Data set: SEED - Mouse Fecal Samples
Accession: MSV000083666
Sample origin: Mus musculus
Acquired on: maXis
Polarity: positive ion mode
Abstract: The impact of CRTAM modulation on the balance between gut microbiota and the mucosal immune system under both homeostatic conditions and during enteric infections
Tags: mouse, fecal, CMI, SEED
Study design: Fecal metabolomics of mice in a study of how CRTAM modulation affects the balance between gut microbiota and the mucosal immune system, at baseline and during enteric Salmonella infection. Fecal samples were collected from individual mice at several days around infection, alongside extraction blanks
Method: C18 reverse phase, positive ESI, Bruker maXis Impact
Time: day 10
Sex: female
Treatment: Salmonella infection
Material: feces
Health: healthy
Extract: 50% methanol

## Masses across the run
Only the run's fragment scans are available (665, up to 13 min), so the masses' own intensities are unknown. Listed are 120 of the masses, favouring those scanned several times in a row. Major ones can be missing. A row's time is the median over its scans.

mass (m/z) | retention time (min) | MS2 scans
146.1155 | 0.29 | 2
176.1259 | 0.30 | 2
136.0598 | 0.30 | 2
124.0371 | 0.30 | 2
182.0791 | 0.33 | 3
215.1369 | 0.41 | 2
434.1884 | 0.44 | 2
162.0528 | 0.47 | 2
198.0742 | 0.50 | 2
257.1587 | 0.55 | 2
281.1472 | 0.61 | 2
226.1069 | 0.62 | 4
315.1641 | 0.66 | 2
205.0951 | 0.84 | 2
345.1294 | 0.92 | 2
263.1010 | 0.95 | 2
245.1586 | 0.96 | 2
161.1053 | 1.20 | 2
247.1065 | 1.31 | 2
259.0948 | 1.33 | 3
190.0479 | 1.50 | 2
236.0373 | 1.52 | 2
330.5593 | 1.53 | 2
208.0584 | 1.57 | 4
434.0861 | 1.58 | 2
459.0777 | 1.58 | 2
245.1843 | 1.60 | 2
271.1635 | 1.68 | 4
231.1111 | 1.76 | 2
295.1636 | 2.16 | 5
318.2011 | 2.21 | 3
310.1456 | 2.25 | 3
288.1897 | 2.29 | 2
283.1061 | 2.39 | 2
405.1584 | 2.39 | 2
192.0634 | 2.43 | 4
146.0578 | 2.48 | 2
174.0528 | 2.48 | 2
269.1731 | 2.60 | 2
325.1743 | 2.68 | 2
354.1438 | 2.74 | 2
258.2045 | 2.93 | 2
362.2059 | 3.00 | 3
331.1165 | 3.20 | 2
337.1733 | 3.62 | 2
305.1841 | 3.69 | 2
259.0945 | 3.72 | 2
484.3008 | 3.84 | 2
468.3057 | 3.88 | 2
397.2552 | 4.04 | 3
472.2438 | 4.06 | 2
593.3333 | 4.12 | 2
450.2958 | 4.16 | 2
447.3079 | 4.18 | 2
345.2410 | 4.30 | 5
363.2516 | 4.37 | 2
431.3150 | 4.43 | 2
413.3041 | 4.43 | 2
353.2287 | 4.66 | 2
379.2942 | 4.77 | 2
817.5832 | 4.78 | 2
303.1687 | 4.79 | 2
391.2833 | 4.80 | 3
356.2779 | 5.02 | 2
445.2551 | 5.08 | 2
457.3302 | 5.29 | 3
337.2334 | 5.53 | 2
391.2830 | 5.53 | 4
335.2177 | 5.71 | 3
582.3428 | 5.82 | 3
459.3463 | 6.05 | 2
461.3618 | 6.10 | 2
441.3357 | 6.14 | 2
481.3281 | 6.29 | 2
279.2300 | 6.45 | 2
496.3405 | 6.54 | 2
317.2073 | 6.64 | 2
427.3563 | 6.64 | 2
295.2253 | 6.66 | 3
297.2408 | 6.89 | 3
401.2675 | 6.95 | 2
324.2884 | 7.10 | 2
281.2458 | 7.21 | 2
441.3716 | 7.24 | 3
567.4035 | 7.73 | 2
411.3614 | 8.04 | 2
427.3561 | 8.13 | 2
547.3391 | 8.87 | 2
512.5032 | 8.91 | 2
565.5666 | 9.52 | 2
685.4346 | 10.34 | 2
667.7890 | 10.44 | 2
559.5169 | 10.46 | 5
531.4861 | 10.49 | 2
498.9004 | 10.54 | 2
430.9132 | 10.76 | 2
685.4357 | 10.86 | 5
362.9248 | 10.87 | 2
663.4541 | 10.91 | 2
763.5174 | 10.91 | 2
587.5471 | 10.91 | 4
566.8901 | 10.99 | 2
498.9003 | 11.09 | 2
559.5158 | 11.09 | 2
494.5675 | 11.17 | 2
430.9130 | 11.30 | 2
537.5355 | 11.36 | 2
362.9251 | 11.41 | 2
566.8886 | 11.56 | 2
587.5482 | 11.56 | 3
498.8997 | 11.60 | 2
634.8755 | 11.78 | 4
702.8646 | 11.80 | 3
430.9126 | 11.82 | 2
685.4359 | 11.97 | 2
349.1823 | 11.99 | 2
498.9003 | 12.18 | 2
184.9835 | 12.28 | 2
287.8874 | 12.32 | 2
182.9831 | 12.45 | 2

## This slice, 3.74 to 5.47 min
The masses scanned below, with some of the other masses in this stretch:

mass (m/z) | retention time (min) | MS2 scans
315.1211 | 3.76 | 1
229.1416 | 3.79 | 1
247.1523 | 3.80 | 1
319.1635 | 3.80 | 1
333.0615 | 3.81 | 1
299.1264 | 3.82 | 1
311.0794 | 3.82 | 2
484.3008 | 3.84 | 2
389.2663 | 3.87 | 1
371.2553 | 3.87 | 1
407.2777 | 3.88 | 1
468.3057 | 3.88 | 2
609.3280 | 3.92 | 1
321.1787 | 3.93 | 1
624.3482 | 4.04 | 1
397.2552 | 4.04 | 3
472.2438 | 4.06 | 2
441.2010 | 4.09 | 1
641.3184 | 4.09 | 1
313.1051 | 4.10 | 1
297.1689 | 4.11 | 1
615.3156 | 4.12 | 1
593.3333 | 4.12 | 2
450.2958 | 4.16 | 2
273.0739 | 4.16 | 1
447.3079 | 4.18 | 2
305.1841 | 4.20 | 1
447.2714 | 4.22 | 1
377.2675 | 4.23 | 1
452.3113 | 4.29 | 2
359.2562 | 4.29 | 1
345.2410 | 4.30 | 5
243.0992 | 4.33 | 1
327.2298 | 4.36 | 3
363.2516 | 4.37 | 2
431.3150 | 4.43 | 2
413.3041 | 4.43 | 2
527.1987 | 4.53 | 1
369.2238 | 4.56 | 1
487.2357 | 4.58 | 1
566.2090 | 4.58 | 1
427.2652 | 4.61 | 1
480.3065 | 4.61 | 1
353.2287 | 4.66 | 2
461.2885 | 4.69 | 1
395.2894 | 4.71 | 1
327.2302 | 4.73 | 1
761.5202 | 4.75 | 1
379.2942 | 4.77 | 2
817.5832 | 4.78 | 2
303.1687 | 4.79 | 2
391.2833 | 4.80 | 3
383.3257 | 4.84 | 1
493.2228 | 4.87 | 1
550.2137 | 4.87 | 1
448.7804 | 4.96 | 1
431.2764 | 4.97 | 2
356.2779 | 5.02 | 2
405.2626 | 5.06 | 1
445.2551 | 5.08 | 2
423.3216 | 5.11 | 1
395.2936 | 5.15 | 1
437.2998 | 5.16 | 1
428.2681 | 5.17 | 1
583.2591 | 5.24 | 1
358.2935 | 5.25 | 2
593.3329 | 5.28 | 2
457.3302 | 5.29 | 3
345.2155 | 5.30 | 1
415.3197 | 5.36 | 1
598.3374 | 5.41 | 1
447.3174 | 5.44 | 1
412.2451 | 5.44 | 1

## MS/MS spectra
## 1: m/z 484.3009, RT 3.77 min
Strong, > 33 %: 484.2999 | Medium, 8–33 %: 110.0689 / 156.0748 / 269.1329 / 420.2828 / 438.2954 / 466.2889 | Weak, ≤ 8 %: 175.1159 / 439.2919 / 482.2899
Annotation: Mass differences fit H2O to 466.2889, CH2O2 + H2O to 420.2828. Formula: undetermined. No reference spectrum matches.

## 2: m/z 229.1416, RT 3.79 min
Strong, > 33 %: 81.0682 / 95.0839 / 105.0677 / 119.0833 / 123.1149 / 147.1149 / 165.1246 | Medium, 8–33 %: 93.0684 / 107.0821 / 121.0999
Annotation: Tentative: FA 12:2;O2 (C12H20O4, [M+H]+).
Fragment ions:
  m/z 81.0682 C6H9+
  m/z 93.0684 C7H9+
  m/z 95.0839 C7H11+
  m/z 105.0677 C8H9+
  m/z 119.0833 C9H11+
  m/z 121.0999 C9H13+
  m/z 123.1149 C9H15+
  m/z 147.1149 C11H15+
  m/z 165.1246 C11H17O+ loss of CH2O2 + H2O

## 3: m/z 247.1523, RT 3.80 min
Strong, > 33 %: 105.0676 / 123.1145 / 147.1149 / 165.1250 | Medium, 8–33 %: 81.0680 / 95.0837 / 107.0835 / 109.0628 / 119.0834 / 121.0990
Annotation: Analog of FA 12:2;O2; mass difference +18.0106, +H2O. (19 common, 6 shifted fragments) That gives C12H23O5+. Treat the relationship as a lead only.
Fragment ions:
  m/z 81.0680 C6H9+
  m/z 95.0837 C7H11+
  m/z 107.0835 C8H11+
  m/z 109.0628 C7H9O+
  m/z 119.0834 C9H11+
  m/z 121.0990 C9H13+
  m/z 123.1145 C9H15+
  m/z 147.1149 C11H15+
  m/z 165.1250 C11H17O+

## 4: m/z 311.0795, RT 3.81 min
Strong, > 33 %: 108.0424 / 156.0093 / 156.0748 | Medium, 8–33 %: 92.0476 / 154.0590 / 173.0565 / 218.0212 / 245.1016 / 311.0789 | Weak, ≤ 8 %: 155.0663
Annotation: Likely Sulfadimethoxine, COc1cc(NS(=O)(=O)c2ccc(N)cc2)nc(OC)n1 (C12H14N4O4S, [M+H]+). Class: Benzene and substituted derivatives.
Possible structures for C12H14N4O4S [M+H]+ (probability):
  Sulfadimethoxine, COc1cc(NS(=O)(=O)c2ccc(N)cc2)nc(OC)n1: 79%
  sulphamoprine, COc1cc(OC)nc(NS(=O)(=O)c2ccc(N)cc2)n1: 9%
  Sulfadoxine, COc1ncnc(NS(=O)(=O)c2ccc(N)cc2)c1OC: 5%
  none of these: 7%
Fragment ions:
  m/z 92.0476 C6H6N+ (piece *c1ccc(N)cc1)
  m/z 108.0424 C6H6NO+
  m/z 154.0590 C6H8N3O2+ (piece *Nc1cc(OC)nc(OC)n1)
  m/z 156.0093 C6H6NO2S+ (piece *S(=O)(=O)c1ccc(N)cc1)
  m/z 156.0748 C6H10N3O2+ (piece *Nc1cc(OC)nc(OC)n1)
  m/z 218.0212 C6H8N3O4S+ (piece *S(=O)(=O)Nc1cc(OC)nc(OC)n1)
  m/z 245.1016 C12H13N4O2+ loss of H2O2S
  m/z 311.0789 C12H15N4O4S+ (precursor)

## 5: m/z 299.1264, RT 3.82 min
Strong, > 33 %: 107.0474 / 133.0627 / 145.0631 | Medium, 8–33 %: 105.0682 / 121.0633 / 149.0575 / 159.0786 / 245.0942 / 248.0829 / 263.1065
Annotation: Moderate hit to Enterolactone, O=C1OCC(Cc2cccc(O)c2)C1Cc1cccc(O)c1; C18H18O4 as [M+H]+. The formula is firmer than the structure. Belongs to Furanoid lignans.
Fragment ions:
  m/z 105.0682 C8H9+
  m/z 107.0474 C7H7O+
  m/z 121.0633 C8H9O+
  m/z 133.0627 C9H9O+
  m/z 145.0631 C10H9O+
  m/z 149.0575 C9H9O2+
  m/z 159.0786 C11H11O+
  m/z 245.0942 C18H13O+ loss of 3 H2O

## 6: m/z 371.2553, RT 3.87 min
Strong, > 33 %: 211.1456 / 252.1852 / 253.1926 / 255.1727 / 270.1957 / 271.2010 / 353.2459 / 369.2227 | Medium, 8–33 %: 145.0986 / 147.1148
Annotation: Composition C24H35O3+; not identified further. This ion alone may not settle the call.
Fragment ions:
  m/z 145.0986 C11H13+
  m/z 147.1148 C11H15+
  m/z 211.1456 C16H19+
  m/z 252.1852 C19H24+•
  m/z 253.1926 C19H25+
  m/z 255.1727 C18H23O+
  m/z 270.1957 C19H26O+•

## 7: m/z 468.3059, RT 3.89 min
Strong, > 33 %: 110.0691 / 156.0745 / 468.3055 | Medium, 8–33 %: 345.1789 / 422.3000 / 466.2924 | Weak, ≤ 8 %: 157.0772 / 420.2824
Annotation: Fragments with one fitting formula: 156.0745 C6H10N3O2+. Formula: undetermined. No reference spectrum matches. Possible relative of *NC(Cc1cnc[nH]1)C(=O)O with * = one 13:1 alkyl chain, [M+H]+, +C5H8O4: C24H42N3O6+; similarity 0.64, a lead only.

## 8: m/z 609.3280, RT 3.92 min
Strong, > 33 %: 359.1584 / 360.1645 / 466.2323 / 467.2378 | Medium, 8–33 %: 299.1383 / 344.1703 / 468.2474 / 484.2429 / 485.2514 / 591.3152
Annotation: Ion C33H45N4O7+, likely [M+H]+ of C33H44N4O7; structure open. Class: Tetrapyrroles and derivatives.
Fragment ions:
  m/z 344.1703 C22H22N3O+
  m/z 466.2323 C31H32NO3+
  m/z 468.2474 C31H34NO3+
  m/z 484.2429 C31H34NO4+
  m/z 485.2514 C31H35NO4+•

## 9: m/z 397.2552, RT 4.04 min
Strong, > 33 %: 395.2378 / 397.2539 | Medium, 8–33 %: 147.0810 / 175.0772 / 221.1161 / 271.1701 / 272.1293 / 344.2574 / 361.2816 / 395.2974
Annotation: Formula: undetermined. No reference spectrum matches.

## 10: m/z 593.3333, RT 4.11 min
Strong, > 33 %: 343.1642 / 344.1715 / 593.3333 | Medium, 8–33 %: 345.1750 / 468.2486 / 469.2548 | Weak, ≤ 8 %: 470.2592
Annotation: Ion C33H45N4O6+, likely [M+H]+ of C33H44N4O6; structure open. Class: Tetrapyrroles and derivatives.
Possible structures for C33H44N4O6 [M+H]+ (probability):
  CCC1=C(C)C(Cc2[nH]c(C=C3N=C(CC4NC(=O)C(C)C4CC)C(C)=C3CCC(=O)O)c(CCC(=O)O)c2C)NC1=O (in silico): 16%
  none of these: 84%
Fragment ions:
  m/z 343.1642 C24H23O2+
  m/z 344.1715 C22H22N3O+
  m/z 468.2486 C31H34NO3+
  m/z 469.2548 C28H37O6+
  m/z 593.3333 C33H45N4O6+ (precursor)

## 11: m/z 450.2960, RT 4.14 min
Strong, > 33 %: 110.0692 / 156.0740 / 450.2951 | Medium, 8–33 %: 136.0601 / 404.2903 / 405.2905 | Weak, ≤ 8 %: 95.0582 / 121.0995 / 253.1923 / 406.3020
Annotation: Mass differences fit CO2 to 406.3020. Fragments with one fitting formula: 121.0995 C9H13+. Formula: undetermined. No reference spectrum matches.

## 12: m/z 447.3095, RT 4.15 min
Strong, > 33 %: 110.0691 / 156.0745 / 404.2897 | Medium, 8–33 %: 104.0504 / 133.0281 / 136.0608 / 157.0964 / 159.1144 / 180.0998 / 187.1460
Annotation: Fragments with one fitting formula: 159.1144 C12H15+, 156.0745 C6H10N3O2+. Formula: undetermined. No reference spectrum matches.

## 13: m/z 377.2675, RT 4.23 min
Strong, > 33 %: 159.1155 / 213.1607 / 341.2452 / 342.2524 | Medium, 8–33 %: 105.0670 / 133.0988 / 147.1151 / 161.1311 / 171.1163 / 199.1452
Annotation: Composition C23H37O4+; not identified further. Class: Steroids and steroid derivatives.
Fragment ions:
  m/z 133.0988 C10H13+
  m/z 147.1151 C11H15+
  m/z 159.1155 C12H15+
  m/z 161.1311 C12H17+
  m/z 199.1452 C15H19+
  m/z 213.1607 C16H21+
  m/z 341.2452 C23H33O2+ loss of 2 H2O
  m/z 342.2524 C23H34O2+•

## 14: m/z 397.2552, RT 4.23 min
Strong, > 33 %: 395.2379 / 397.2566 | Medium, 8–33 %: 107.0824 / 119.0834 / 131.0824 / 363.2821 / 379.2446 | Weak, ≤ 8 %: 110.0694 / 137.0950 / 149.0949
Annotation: Fragments with one fitting formula: 149.0949 C10H13O+, 137.0950 C9H13O+, 119.0834 C9H11+, 110.0694 C5H8N3+. Candidate ion formulas, none certain: C20H38NaO6+, score 0.32. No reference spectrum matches.

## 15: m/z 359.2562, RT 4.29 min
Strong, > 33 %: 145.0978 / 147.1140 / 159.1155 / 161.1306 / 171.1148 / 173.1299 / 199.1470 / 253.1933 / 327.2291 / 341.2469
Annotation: Composition C23H35O3+; not identified further. Class: Steroids and steroid derivatives.
Fragment ions:
  m/z 159.1155 C12H15+
  m/z 161.1306 C12H17+
  m/z 171.1148 C13H15+
  m/z 173.1299 C13H17+
  m/z 199.1470 C15H19+
  m/z 253.1933 C19H25+
  m/z 327.2291 C22H31O2+ loss of CH4O

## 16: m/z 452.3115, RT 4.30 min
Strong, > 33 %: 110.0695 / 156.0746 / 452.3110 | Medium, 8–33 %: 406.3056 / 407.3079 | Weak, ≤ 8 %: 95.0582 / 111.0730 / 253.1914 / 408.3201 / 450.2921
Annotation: Mass differences fit CO2 to 408.3201. Fragments with one fitting formula: 156.0746 C6H10N3O2+, 110.0695 C5H8N3+. Commonly read as 110.0695 (histidine immonium), though other structures fit. Formula: undetermined. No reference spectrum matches.

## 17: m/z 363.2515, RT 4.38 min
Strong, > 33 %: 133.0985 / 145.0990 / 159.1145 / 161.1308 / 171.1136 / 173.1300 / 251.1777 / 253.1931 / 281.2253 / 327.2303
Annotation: Composition C22H35O4+; not identified further. Class: Steroids and steroid derivatives.
Fragment ions:
  m/z 145.0990 C11H13+
  m/z 159.1145 C12H15+
  m/z 161.1308 C12H17+
  m/z 173.1300 C13H17+
  m/z 251.1777 C19H23+
  m/z 253.1931 C19H25+

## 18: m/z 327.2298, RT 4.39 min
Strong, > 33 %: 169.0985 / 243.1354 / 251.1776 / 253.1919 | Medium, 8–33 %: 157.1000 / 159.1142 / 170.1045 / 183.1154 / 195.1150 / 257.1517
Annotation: Ion formula probably C22H31O2+.
Fragment ions:
  m/z 157.1000 C12H13+
  m/z 159.1142 C12H15+
  m/z 169.0985 C13H13+
  m/z 183.1154 C14H15+
  m/z 195.1150 C15H15+
  m/z 243.1354 C16H19O2+ loss of C6H12
  m/z 251.1776 C19H23+ loss of C3H8O2
  m/z 253.1919 C19H25+ loss of C3H6O2
  m/z 257.1517 C17H21O2+ loss of C5H10

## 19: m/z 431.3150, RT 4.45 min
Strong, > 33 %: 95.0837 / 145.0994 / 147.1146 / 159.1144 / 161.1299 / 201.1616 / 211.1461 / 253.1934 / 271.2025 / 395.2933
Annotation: Composition C27H43O4+; not identified further.
Fragment ions:
  m/z 95.0837 C7H11+
  m/z 145.0994 C11H13+
  m/z 147.1146 C11H15+
  m/z 159.1144 C12H15+
  m/z 161.1299 C12H17+
  m/z 201.1616 C15H21+
  m/z 211.1461 C16H19+
  m/z 253.1934 C19H25+
  m/z 271.2025 C19H27O+

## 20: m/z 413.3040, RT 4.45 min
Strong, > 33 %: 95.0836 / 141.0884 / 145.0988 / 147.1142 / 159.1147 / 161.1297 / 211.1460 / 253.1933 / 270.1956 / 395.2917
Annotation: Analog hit: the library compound | COC(=O)C(C)=CCCC(C)C1CCC2C3C(O)CC4CC(O)CCC4(C)C3CC(O)C12C | [M+H-2H2O]+ | delta -14.0157 | -CH2. (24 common, 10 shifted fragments) Ion formula C27H41O3+. Treat the relationship as a lead only.
Fragment ions:
  m/z 95.0836 C7H11+
  m/z 141.0884 C8H13O2+
  m/z 145.0988 C11H13+
  m/z 147.1142 C11H15+
  m/z 159.1147 C12H15+
  m/z 161.1297 C12H17+
  m/z 211.1460 C16H19+
  m/z 253.1933 C19H25+
  m/z 395.2917 C27H39O2+ loss of H2O

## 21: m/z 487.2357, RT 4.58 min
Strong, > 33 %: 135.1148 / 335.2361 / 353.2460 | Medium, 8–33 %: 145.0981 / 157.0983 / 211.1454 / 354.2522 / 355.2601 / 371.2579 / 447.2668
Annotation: Ion C24H39O8S+, likely [M+H]+ of C24H38O8S; structure open. Class: Steroids and steroid derivatives.
Possible structures for C24H38O8S [M+H]+ (probability):
  CC(CCC(=O)O)C1CCC2C3C(=O)C(O)C4CC(OS(=O)(=O)O)CCC4(C)C3CCC12C (in silico): 6%
  CC(CCC(=O)O)C1CCC2C3C(=O)C(OS(=O)(=O)O)C4CC(O)CCC4(C)C3CCC12C (in silico): 4%
  none of these: 90%
Fragment ions:
  m/z 135.1148 C10H15+
  m/z 211.1454 C16H19+
  m/z 335.2361 C21H35OS+
  m/z 353.2460 C21H37O2S+
  m/z 355.2601 C21H39O2S+
  m/z 371.2579 C21H39O3S+

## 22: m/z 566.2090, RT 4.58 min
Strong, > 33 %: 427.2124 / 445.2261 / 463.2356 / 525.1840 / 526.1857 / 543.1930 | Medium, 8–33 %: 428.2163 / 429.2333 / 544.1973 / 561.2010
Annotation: Formula: undetermined. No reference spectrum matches.

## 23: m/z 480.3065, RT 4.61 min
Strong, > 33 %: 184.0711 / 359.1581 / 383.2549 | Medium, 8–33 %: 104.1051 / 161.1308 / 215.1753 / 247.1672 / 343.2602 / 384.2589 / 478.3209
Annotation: Level 3: LPC 15:1 | C23H46NO7P | [M+H]+.
Fragment ions:
  m/z 104.1051 C5H14NO+
  m/z 161.1308 C12H17+
  m/z 184.0711 C5H15NO4P+
  m/z 247.1672 C16H23O2+
  m/z 383.2549 C21H38NO3P+•

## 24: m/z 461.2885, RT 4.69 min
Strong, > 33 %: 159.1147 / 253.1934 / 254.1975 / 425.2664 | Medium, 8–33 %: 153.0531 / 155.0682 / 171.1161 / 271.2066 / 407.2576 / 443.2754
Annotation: Composition C27H41O6+; not identified further. Class: Steroids and steroid derivatives.
Fragment ions:
  m/z 153.0531 C8H9O3+
  m/z 155.0682 C8H11O3+
  m/z 159.1147 C12H15+
  m/z 253.1934 C19H25+
  m/z 425.2664 C27H37O4+ loss of 2 H2O
  m/z 443.2754 C27H39O5+ loss of H2O

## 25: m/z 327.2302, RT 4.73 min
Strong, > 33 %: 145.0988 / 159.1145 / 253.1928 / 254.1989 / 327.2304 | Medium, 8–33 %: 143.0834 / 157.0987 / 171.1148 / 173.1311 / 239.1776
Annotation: Ion formula probably C22H31O2+.
Fragment ions:
  m/z 143.0834 C11H11+
  m/z 145.0988 C11H13+
  m/z 157.0987 C12H13+
  m/z 159.1145 C12H15+
  m/z 171.1148 C13H15+
  m/z 173.1311 C13H17+
  m/z 239.1776 C18H23+ loss of C4H8O2
  m/z 253.1928 C19H25+ loss of C3H6O2
  m/z 327.2304 C22H31O2+ (precursor)

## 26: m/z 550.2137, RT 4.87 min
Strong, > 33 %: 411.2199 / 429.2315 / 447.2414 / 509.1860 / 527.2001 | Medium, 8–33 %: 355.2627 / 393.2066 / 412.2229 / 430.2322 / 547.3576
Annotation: Formula: undetermined. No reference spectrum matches.

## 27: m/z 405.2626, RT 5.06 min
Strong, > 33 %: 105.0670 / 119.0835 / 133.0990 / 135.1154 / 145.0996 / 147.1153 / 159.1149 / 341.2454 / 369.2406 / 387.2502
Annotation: Composition C24H37O5+; not identified further.
Fragment ions:
  m/z 119.0835 C9H11+
  m/z 133.0990 C10H13+
  m/z 135.1154 C10H15+
  m/z 145.0996 C11H13+
  m/z 147.1153 C11H15+
  m/z 159.1149 C12H15+
  m/z 341.2454 C23H33O2+ loss of CH2O2 + H2O
  m/z 369.2406 C24H33O3+ loss of 2 H2O
  m/z 387.2502 C24H35O4+ loss of H2O

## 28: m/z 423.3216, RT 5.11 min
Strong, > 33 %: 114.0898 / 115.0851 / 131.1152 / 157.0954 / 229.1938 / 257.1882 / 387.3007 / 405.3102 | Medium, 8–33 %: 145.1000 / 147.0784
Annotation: Ion C24H43N2O4+, likely [M+H]+ of C24H42N2O4; structure open.
Fragment ions:
  m/z 114.0898 C6H12NO+
  m/z 115.0851 C5H11N2O+
  m/z 145.1000 C11H13+
  m/z 147.0784 C10H11O+
  m/z 157.0954 C7H13N2O2+
  m/z 229.1938 C17H25+

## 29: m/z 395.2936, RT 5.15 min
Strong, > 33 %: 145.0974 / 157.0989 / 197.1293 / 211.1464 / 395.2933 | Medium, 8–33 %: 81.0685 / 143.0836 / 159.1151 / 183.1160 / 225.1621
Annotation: Fragments with one fitting formula: 159.1151 C12H15+, 157.0989 C12H13+, 143.0836 C11H11+, 81.0685 C6H9+. Formula: undetermined. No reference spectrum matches.

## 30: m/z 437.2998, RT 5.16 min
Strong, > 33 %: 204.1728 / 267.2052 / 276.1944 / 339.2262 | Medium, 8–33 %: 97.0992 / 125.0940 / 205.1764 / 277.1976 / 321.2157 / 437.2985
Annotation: Ion formula probably C24H41N2O5+.
Fragment ions:
  m/z 97.0992 C7H13+
  m/z 125.0940 C8H13O+
  m/z 204.1728 C14H22N+
  m/z 267.2052 C15H27N2O2+
  m/z 276.1944 C17H26NO2+
  m/z 437.2985 C24H41N2O5+ (precursor)

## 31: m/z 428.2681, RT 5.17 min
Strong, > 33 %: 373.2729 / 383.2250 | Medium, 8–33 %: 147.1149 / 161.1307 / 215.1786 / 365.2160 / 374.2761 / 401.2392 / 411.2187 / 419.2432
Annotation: Fragments with one fitting formula: 161.1307 C12H17+, 147.1149 C11H15+. Formula: undetermined. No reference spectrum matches.

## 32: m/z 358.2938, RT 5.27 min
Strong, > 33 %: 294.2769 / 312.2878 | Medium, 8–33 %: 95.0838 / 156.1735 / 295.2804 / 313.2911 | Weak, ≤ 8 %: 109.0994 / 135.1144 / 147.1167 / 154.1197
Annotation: Composition C20H40NO4+; not identified further.
Fragment ions:
  m/z 95.0838 C7H11+
  m/z 109.0994 C8H13+
  m/z 135.1144 C10H15+
  m/z 156.1735 C10H22N+
  m/z 294.2769 C19H36NO+ loss of CH2O2 + H2O
  m/z 312.2878 C19H38NO2+ loss of CH2O2

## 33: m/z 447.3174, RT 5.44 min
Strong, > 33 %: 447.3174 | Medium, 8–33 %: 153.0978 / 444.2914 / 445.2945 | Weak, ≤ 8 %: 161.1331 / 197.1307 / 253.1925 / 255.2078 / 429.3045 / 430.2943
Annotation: Mass differences fit H2O to 429.3045. Formula: undetermined. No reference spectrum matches.

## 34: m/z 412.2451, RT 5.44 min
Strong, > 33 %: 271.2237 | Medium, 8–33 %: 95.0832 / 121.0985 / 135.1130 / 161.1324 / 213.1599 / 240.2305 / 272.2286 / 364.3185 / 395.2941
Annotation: Level 3: LPE 13:0 | C18H38NO7P | [M+H]+.
Fragment ions:
  m/z 240.2305 C15H30NO+
  m/z 271.2237 C16H31O3+

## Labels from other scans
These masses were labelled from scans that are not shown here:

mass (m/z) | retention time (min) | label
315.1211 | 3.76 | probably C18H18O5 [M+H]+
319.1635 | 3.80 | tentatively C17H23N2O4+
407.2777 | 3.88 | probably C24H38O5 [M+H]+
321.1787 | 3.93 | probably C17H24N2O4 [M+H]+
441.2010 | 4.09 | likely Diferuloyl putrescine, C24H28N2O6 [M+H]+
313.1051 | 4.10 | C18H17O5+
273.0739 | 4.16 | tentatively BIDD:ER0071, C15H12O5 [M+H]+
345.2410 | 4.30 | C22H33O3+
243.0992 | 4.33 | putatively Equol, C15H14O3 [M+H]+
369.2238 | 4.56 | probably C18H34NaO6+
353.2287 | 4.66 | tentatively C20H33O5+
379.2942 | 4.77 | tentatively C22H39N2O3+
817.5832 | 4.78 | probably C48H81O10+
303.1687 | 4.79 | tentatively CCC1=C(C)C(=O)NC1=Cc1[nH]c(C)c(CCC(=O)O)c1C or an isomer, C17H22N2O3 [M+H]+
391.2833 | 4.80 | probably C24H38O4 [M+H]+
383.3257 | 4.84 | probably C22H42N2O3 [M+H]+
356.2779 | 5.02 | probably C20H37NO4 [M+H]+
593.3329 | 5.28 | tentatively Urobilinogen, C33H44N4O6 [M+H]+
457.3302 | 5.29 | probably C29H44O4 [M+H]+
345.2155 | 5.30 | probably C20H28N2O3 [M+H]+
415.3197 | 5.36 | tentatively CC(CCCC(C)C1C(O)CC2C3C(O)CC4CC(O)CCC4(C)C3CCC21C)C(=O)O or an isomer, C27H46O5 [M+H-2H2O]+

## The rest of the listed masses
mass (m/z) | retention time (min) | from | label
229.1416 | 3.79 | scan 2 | tentatively FA 12:2;O2 or an isomer, C12H20O4 [M+H]+
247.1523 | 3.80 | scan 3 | C12H23O5+
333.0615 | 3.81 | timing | probably [M+Na]+ of the molecule that gives 311.0794 (likely Sulfadimethoxine), often an added standard
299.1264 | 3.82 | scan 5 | tentatively Enterolactone or an isomer, C18H18O4 [M+H]+
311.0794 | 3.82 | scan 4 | likely Sulfadimethoxine, C12H14N4O4S [M+H]+, often an added standard
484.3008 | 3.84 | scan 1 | no label
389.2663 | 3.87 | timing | probably [M+H-H2O]+ of the molecule that gives 407.2777 (C24H38O5)
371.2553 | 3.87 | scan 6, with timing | probably [M+H-2H2O]+ of the molecule that gives 407.2777 (C24H38O5)
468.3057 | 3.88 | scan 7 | no label
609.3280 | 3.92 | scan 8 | probably C33H44N4O7 [M+H]+
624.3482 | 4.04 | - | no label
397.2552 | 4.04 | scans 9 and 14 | no label
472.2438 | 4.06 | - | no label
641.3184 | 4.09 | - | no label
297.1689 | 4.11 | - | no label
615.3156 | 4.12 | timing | probably [M+Na]+ of the molecule that gives 593.3333 (C33H44N4O6)
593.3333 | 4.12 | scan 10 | probably C33H44N4O6 [M+H]+
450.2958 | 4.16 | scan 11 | no label
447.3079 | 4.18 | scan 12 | no label
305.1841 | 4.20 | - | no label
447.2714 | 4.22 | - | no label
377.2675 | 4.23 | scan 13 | C23H37O4+
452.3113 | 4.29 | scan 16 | no label
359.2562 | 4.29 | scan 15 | C23H35O3+
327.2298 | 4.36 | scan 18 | tentatively C22H31O2+
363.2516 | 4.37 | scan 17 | C22H35O4+
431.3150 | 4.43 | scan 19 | C27H43O4+
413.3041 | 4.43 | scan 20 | C27H41O3+
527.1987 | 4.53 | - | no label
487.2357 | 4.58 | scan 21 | probably C24H38O8S [M+H]+
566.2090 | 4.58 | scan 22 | no label
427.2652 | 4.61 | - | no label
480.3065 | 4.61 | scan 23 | LPC 15:1, C23H46NO7P [M+H]+
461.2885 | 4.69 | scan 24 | C27H41O6+
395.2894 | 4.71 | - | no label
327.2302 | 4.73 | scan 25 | tentatively C22H31O2+
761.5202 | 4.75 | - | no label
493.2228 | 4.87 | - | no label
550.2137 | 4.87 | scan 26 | no label
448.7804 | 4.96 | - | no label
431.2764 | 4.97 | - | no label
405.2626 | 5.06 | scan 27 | C24H37O5+
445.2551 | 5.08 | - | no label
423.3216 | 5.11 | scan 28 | probably C24H42N2O4 [M+H]+
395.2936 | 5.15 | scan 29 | no label
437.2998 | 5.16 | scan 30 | tentatively C24H41N2O5+
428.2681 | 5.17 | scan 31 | no label
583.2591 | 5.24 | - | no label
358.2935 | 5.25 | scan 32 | C20H40NO4+
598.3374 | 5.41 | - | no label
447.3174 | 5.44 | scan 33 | no label
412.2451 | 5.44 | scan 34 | LPE 13:0, C18H38NO7P [M+H]+

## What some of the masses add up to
- At 3.82 min, 2 masses probably come from one molecule, likely Sulfadimethoxine (C12H14N4O4S), often an added standard: 311.0794 [M+H]+ and 333.0615 [M+Na]+.
- At 3.88 min, 3 masses probably come from one molecule, C24H38O5: 407.2777 [M+H]+, 389.2663 [M+H-H2O]+ and 371.2553 [M+H-2H2O]+.
- At 4.12 min, 2 masses probably come from one molecule, C33H44N4O6: 593.3333 [M+H]+ and 615.3156 [M+Na]+.